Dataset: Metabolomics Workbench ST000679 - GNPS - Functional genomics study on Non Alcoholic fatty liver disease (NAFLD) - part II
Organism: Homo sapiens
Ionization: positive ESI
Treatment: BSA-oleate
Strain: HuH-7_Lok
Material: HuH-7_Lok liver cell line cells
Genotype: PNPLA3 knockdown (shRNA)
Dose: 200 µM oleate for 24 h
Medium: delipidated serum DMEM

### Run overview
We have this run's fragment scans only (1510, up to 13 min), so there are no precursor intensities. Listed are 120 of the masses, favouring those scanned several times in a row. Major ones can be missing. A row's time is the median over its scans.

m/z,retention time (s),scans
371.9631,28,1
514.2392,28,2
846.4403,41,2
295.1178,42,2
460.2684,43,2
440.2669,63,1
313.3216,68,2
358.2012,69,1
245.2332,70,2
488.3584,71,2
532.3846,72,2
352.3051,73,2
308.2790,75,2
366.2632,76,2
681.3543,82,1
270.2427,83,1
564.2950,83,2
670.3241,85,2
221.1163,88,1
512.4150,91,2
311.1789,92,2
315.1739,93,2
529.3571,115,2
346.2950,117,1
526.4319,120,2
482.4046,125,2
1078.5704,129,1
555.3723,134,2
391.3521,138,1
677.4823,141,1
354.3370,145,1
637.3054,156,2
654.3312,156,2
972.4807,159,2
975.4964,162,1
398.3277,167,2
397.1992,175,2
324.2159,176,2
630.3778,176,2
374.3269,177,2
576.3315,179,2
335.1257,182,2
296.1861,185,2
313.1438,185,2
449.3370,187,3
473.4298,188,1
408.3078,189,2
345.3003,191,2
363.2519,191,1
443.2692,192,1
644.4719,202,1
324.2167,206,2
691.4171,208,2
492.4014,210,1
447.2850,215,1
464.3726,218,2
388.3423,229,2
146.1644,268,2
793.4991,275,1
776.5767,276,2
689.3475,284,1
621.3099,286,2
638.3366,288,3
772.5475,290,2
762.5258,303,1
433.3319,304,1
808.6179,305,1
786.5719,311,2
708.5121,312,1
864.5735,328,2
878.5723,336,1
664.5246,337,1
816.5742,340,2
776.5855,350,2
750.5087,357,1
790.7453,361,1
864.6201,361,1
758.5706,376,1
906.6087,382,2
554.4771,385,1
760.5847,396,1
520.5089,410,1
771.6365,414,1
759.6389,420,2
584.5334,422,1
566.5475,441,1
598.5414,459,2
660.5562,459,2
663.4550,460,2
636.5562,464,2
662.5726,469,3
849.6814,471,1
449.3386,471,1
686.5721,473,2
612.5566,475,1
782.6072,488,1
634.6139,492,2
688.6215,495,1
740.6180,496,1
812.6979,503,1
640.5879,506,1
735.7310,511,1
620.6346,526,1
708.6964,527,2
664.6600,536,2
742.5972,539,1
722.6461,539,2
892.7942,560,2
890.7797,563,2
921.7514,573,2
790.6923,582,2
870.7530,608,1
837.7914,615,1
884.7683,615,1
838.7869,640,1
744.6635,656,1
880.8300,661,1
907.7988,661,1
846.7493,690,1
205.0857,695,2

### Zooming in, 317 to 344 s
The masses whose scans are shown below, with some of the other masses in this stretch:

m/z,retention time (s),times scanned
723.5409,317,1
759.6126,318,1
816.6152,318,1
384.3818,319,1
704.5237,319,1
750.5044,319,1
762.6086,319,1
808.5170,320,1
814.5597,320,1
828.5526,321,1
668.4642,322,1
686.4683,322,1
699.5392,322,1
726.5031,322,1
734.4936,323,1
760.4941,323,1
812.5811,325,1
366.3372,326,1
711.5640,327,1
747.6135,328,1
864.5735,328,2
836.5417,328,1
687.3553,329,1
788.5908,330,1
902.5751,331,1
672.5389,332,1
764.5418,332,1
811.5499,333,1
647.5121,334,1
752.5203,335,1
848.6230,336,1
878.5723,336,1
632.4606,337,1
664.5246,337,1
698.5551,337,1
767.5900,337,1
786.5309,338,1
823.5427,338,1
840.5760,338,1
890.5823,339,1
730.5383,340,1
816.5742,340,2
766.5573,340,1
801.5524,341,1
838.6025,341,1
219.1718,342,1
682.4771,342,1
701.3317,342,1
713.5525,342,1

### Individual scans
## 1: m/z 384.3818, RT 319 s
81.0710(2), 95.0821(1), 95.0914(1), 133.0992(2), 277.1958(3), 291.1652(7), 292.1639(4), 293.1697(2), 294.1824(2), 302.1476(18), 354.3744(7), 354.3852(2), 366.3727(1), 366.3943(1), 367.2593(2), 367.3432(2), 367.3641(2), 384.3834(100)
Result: The ion is C24H50NO2+. This scan alone may not settle the call.

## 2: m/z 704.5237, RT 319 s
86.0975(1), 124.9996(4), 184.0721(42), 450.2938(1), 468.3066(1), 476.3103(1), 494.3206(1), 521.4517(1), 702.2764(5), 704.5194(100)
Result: Level 3: PC 30:1 | C38H74NO8P | [M+H]+.
Annotated peaks: 124.9996 C2H6O4P+; 704.5194 C38H75NO8P+ (precursor)

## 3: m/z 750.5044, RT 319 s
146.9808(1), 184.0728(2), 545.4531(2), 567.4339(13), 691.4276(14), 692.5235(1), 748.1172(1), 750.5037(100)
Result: Ion C40H74NNaO8P+, likely [M+Na]+ of C40H74NO8P; structure open. Likely class: Glycerophospholipids.
Annotated peaks: 545.4531 C33H62NaO4+; 691.4276 C37H65NaO8P+ (loss of C3H9N); 750.5037 C40H74NNaO8P+ (precursor)

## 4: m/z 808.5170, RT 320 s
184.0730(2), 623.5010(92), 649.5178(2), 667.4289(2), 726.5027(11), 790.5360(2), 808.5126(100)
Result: The ion is C44H75NO10P+.

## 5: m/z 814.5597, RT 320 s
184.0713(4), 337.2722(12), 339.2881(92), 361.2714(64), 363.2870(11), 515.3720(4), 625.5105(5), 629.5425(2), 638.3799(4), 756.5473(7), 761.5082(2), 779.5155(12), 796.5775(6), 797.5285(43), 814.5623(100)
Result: Ion C44H81NO10P+, likely [M+NH4]+ of C44H77O10P; structure open. Likely class: Glycerophospholipids.
Annotated peaks: 337.2722 C21H37O3+; 339.2881 C21H39O3+; 797.5285 C44H78O10P+ (loss of NH3); 814.5623 C44H81NO10P+ (precursor)

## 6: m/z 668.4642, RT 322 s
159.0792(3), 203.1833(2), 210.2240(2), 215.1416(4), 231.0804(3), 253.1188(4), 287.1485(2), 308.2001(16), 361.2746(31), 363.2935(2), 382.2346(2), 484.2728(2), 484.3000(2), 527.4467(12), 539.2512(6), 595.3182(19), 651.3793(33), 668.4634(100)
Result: The ion is C37H67NO7P+.

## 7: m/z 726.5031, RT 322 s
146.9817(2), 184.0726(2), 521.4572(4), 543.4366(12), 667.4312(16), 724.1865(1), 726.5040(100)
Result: Elutes with scan 2, and the two masses fit one molecule, C38H74NO8P, as [M+H]+ there and [M+Na]+ here. [M+Na]+ of PC 30:1, C38H74NO8P.
Annotated peaks: 146.9817 C2H5NaO4P+; 543.4366 C33H60NaO4+; 667.4312 C35H65NaO8P+ (loss of C3H9N); 726.5040 C38H74NNaO8P+ (precursor)

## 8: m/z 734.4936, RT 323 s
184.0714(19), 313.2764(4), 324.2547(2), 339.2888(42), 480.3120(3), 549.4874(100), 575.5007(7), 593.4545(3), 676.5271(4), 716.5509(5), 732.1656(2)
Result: Lipid: PS 32:1 (C38H72NO10P, [M+H]+).
Annotated peaks: 339.2888 C21H39O3+; 549.4874 C35H65O4+; 575.5007 C37H67O4+

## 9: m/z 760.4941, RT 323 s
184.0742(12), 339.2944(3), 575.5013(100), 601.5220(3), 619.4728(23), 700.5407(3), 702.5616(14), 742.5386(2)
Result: Best ion formula, uncertain: C43H71NO8P+.
Annotated peaks: 184.0742 C5H15NO4P+; 575.5013 C37H67O4+; 619.4728 C41H63O4+

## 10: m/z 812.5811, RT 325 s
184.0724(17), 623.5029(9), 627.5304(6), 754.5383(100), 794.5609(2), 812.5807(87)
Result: Best ion formula, uncertain: C45H83NO9P+. This scan alone may not settle the call.
Annotated peaks: 184.0724 C5H15NO4P+; 623.5029 C34H72O7P+; 754.5383 C42H77NO8P+ (loss of C3H6O); 812.5807 C45H83NO9P+ (precursor)

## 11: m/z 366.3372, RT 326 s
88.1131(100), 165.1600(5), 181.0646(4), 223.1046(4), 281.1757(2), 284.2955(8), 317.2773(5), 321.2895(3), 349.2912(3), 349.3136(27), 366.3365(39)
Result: Formula candidates: C23H44NO2+ 0.84. Top candidate: [M+H]+ of C23H43NO2. Assuming C23H44NO2+: assigned product ions: 284.2955 C18H38NO+, 88.1131 C5H14N+. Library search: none.

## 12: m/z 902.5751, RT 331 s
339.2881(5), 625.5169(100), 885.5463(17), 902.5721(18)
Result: Ion C47H85NO13P+, likely [M+NH4]+ of C47H81O13P; structure open. Likely class: Glycerophospholipids.
Annotated peaks: 339.2881 C21H39O3+; 885.5463 C47H82O13P+ (loss of NH3); 902.5721 C47H85NO13P+ (precursor)

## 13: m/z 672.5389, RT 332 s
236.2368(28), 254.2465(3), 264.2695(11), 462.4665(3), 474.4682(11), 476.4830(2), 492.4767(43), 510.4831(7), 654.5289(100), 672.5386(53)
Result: Probably HexCer 32:1;O2, C38H73NO8, as [M+H]+.
Annotated peaks: 236.2368 C16H30N+; 264.2695 C18H34N+; 474.4682 C32H60NO+; 492.4767 C32H62NO2+; 654.5289 C38H72NO7+ (loss of H2O); 672.5386 C38H74NO8+ (precursor)

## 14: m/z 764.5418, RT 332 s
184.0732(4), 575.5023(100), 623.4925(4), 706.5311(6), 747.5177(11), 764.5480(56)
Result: PG 34:2, C40H75O10P, [M+NH4]+; phosphatidylglycerol (or its isomer BMP) by its class-specific fragments.
Annotated peaks: 575.5023 C37H67O4+; 747.5177 C40H76O10P+ (loss of NH3); 764.5480 C40H79NO10P+ (precursor)

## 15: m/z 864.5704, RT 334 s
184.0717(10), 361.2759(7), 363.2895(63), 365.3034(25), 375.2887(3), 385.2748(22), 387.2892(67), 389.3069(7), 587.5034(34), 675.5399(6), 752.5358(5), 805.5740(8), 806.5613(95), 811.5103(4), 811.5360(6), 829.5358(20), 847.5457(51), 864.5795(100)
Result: Best ion formula, uncertain: C48H83NO10P+. This scan alone may not settle the call.
Annotated peaks: 363.2895 C23H39O3+; 365.3034 C23H41O3+; 385.2748 C25H37O3+; 387.2892 C25H39O3+; 389.3069 C25H41O3+; 587.5034 C38H67O4+; 805.5740 C47H82O8P+ (loss of CHNO2); 829.5358 C48H78O9P+ (loss of H2O + NH3); 847.5457 C48H80O10P+ (loss of NH3); 864.5795 C48H83NO10P+ (precursor)

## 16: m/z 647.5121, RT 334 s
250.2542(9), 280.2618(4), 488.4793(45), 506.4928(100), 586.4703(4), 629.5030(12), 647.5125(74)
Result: Tentatively the lipid PE-Cer 33:1;O2 (C35H71N2O6P, [M+H]+).
Annotated peaks: 250.2542 C17H32N+; 506.4928 C33H64NO2+; 629.5030 C35H70N2O5P+ (loss of H2O); 647.5125 C35H72N2O6P+ (precursor)

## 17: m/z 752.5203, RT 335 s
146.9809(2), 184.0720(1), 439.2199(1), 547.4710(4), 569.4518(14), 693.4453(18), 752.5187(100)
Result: Ion C40H76NNaO8P+, likely [M+Na]+ of C40H76NO8P; structure open. Likely class: Glycerophospholipids.
Annotated peaks: 146.9809 C2H5NaO4P+; 693.4453 C37H67NaO8P+ (loss of C3H9N); 752.5187 C40H76NNaO8P+ (precursor)

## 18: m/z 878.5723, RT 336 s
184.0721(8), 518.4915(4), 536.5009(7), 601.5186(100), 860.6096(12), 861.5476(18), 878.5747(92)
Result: Level 3: PI 36:3 | C45H81O13P | [M+NH4]+.
Annotated peaks: 536.5009 C34H66NO3+; 601.5186 C39H69O4+; 861.5476 C45H82O13P+ (loss of NH3); 878.5747 C45H85NO13P+ (precursor)

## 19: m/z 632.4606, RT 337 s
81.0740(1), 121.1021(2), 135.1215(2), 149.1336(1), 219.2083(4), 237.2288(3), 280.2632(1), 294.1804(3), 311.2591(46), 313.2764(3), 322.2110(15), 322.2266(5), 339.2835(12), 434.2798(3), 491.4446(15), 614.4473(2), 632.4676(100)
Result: Best ion formula, uncertain: C34H67NO7P+. Likely class: Glycerophospholipids.
Annotated peaks: 311.2591 C19H35O3+; 491.4446 C32H59O3+; 632.4676 C34H67NO7P+ (precursor)

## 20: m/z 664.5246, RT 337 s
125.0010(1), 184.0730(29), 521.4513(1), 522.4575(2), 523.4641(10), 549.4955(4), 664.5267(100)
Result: [M+H]+ of PC O-28:0, C36H74NO7P (rule-based lipid annotation).
Annotated peaks: 184.0730 C5H15NO4P+; 664.5267 C36H75NO7P+ (precursor)

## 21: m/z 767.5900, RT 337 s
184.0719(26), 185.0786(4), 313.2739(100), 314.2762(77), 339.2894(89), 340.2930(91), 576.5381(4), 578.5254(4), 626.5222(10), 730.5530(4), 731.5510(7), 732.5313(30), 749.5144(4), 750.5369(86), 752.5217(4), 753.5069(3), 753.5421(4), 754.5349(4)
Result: Tentatively the lipid PS O-34:0 (C40H80NO9P, [M+NH4]+).

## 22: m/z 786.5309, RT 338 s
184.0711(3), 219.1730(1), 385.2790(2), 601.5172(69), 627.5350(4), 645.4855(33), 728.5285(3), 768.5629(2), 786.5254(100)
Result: [M+H]+ of PS 36:3, C42H76NO10P (rule-based lipid annotation).
Annotated peaks: 601.5172 C39H69O4+; 627.5350 C41H71O4+; 645.4855 C36H70O7P+; 786.5254 C42H77NO10P+ (precursor)

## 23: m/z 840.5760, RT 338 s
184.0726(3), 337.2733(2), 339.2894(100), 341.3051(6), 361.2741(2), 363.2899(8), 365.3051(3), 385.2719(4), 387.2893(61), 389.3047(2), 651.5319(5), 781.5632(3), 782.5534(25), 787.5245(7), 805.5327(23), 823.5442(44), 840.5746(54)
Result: Ion C46H83NO10P+, likely [M+NH4]+ of C46H79O10P; structure open. Likely class: Glycerophospholipids.
Annotated peaks: 339.2894 C21H39O3+; 341.3051 C21H41O3+; 363.2899 C23H39O3+; 387.2893 C25H39O3+; 787.5245 C46H76O8P+ (loss of 2 H2O + NH3); 823.5442 C46H80O10P+ (loss of NH3); 840.5746 C46H83NO10P+ (precursor)

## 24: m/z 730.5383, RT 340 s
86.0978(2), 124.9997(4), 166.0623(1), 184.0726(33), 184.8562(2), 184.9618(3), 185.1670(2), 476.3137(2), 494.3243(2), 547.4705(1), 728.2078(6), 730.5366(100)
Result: Elutes with scan 17, and the two masses fit one molecule, C40H76NO8P, as [M+Na]+ there and [M+H]+ here. Fragments are those of a phosphatidylcholine. Mass fits PC 32:2, C40H76NO8P, as [M+H]+.
Annotated peaks: 124.9997 C2H6O4P+; 184.0726 C5H15NO4P+; 476.3137 C24H47NO6P+; 494.3243 C24H49NO7P+; 730.5366 C40H77NO8P+ (precursor)

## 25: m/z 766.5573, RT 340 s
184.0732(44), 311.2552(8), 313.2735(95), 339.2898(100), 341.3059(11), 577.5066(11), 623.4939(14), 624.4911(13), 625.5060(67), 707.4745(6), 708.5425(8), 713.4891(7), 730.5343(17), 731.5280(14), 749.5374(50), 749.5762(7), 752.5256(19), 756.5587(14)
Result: Best ion formula, uncertain: C40H81NO10P+. Likely class: Glycerophospholipids. This scan alone may not settle the call.
Annotated peaks: 184.0732 C5H15NO4P+; 313.2735 C19H37O3+; 339.2898 C21H39O3+; 341.3059 C21H41O3+; 624.4911 C37H69O5P+•; 625.5060 C37H69O7+; 730.5343 C40H77NO8P+ (loss of 2 H2O); 749.5374 C40H78O10P+ (loss of NH3)

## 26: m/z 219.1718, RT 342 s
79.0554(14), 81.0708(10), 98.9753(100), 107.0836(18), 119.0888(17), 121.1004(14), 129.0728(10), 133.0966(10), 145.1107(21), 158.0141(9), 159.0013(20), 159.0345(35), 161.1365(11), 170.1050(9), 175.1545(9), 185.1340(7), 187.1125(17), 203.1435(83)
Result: By mass alone: 133.0966 C5H13N2O2+, 121.1004 C9H13+, 81.0708 C6H9+. No confident formula. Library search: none.

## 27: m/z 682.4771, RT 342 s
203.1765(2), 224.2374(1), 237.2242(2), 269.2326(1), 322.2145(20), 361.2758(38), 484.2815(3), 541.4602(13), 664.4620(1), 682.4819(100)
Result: Best ion formula, uncertain: C38H69NO7P+.
Annotated peaks: 322.2145 C15H33NO4P+; 361.2758 C23H37O3+; 484.2815 C25H43NO6P+; 541.4602 C36H61O3+; 682.4819 C38H69NO7P+ (precursor)

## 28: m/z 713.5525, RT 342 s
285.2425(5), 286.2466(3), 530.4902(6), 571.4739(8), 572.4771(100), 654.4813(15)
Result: [M+Na]+ of SM 33:0;O2, C38H79N2O6P.
Annotated peaks: 654.4813 C35H70NNaO6P+ (loss of C3H9N)

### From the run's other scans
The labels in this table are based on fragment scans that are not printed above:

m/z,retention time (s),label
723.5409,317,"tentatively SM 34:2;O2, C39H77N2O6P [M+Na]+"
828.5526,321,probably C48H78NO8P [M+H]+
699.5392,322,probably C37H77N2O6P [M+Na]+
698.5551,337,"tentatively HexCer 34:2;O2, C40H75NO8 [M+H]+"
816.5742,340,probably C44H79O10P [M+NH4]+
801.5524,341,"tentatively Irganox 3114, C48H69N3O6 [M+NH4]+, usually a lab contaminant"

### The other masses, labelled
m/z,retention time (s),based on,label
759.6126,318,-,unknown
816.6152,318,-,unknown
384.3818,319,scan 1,probably C24H50NO2+
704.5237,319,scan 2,"PC 30:1, C38H74NO8P [M+H]+"
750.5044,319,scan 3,probably C40H74NO8P [M+Na]+
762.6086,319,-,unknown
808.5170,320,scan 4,probably C44H75NO10P+
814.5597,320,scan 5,probably C44H77O10P [M+NH4]+
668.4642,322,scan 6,probably C37H67NO7P+
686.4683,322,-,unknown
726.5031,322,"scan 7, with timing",probably [M+Na]+ of the molecule that gives 704.5237 (PC 30:1)
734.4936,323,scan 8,"PS 32:1, C38H72NO10P [M+H]+"
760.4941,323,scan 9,tentatively C43H71NO8P+
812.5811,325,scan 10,tentatively C45H83NO9P+
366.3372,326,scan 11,unknown
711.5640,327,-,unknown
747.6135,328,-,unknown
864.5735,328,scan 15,tentatively C48H83NO10P+
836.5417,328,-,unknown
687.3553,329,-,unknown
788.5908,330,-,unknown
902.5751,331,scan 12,probably C47H81O13P [M+NH4]+
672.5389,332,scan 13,"likely HexCer 32:1;O2, C38H73NO8 [M+H]+"
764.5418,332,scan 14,"PG 34:2 or its isomer BMP, C40H75O10P [M+NH4]+"
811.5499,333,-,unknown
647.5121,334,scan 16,"tentatively PE-Cer 33:1;O2, C35H71N2O6P [M+H]+"
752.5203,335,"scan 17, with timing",probably [M+Na]+ of the molecule that gives 730.5383 (PC 32:2)
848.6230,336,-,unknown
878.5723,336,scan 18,"PI 36:3, C45H81O13P [M+NH4]+"
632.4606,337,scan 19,tentatively C34H67NO7P+
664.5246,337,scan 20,"PC O-28:0, C36H74NO7P [M+H]+"
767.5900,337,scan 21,"tentatively PS O-34:0, C40H80NO9P [M+NH4]+"
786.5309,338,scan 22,"PS 36:3, C42H76NO10P [M+H]+"
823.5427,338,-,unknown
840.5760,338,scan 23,probably C46H79O10P [M+NH4]+
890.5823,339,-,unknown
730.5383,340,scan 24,"PC 32:2, C40H76NO8P [M+H]+"
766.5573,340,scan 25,tentatively C40H81NO10P+
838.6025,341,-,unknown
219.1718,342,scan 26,unknown
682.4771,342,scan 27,tentatively C38H69NO7P+
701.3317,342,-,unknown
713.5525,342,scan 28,"SM 33:0;O2, C38H79N2O6P [M+Na]+"

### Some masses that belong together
- At 319 s, 2 masses probably come from one molecule, PC 30:1 (C38H74NO8P): 704.5237 [M+H]+ and 726.5031 [M+Na]+.
- At 340 s, 2 masses probably come from one molecule, PC 32:2 (C40H76NO8P): 730.5383 [M+H]+ and 752.5203 [M+Na]+.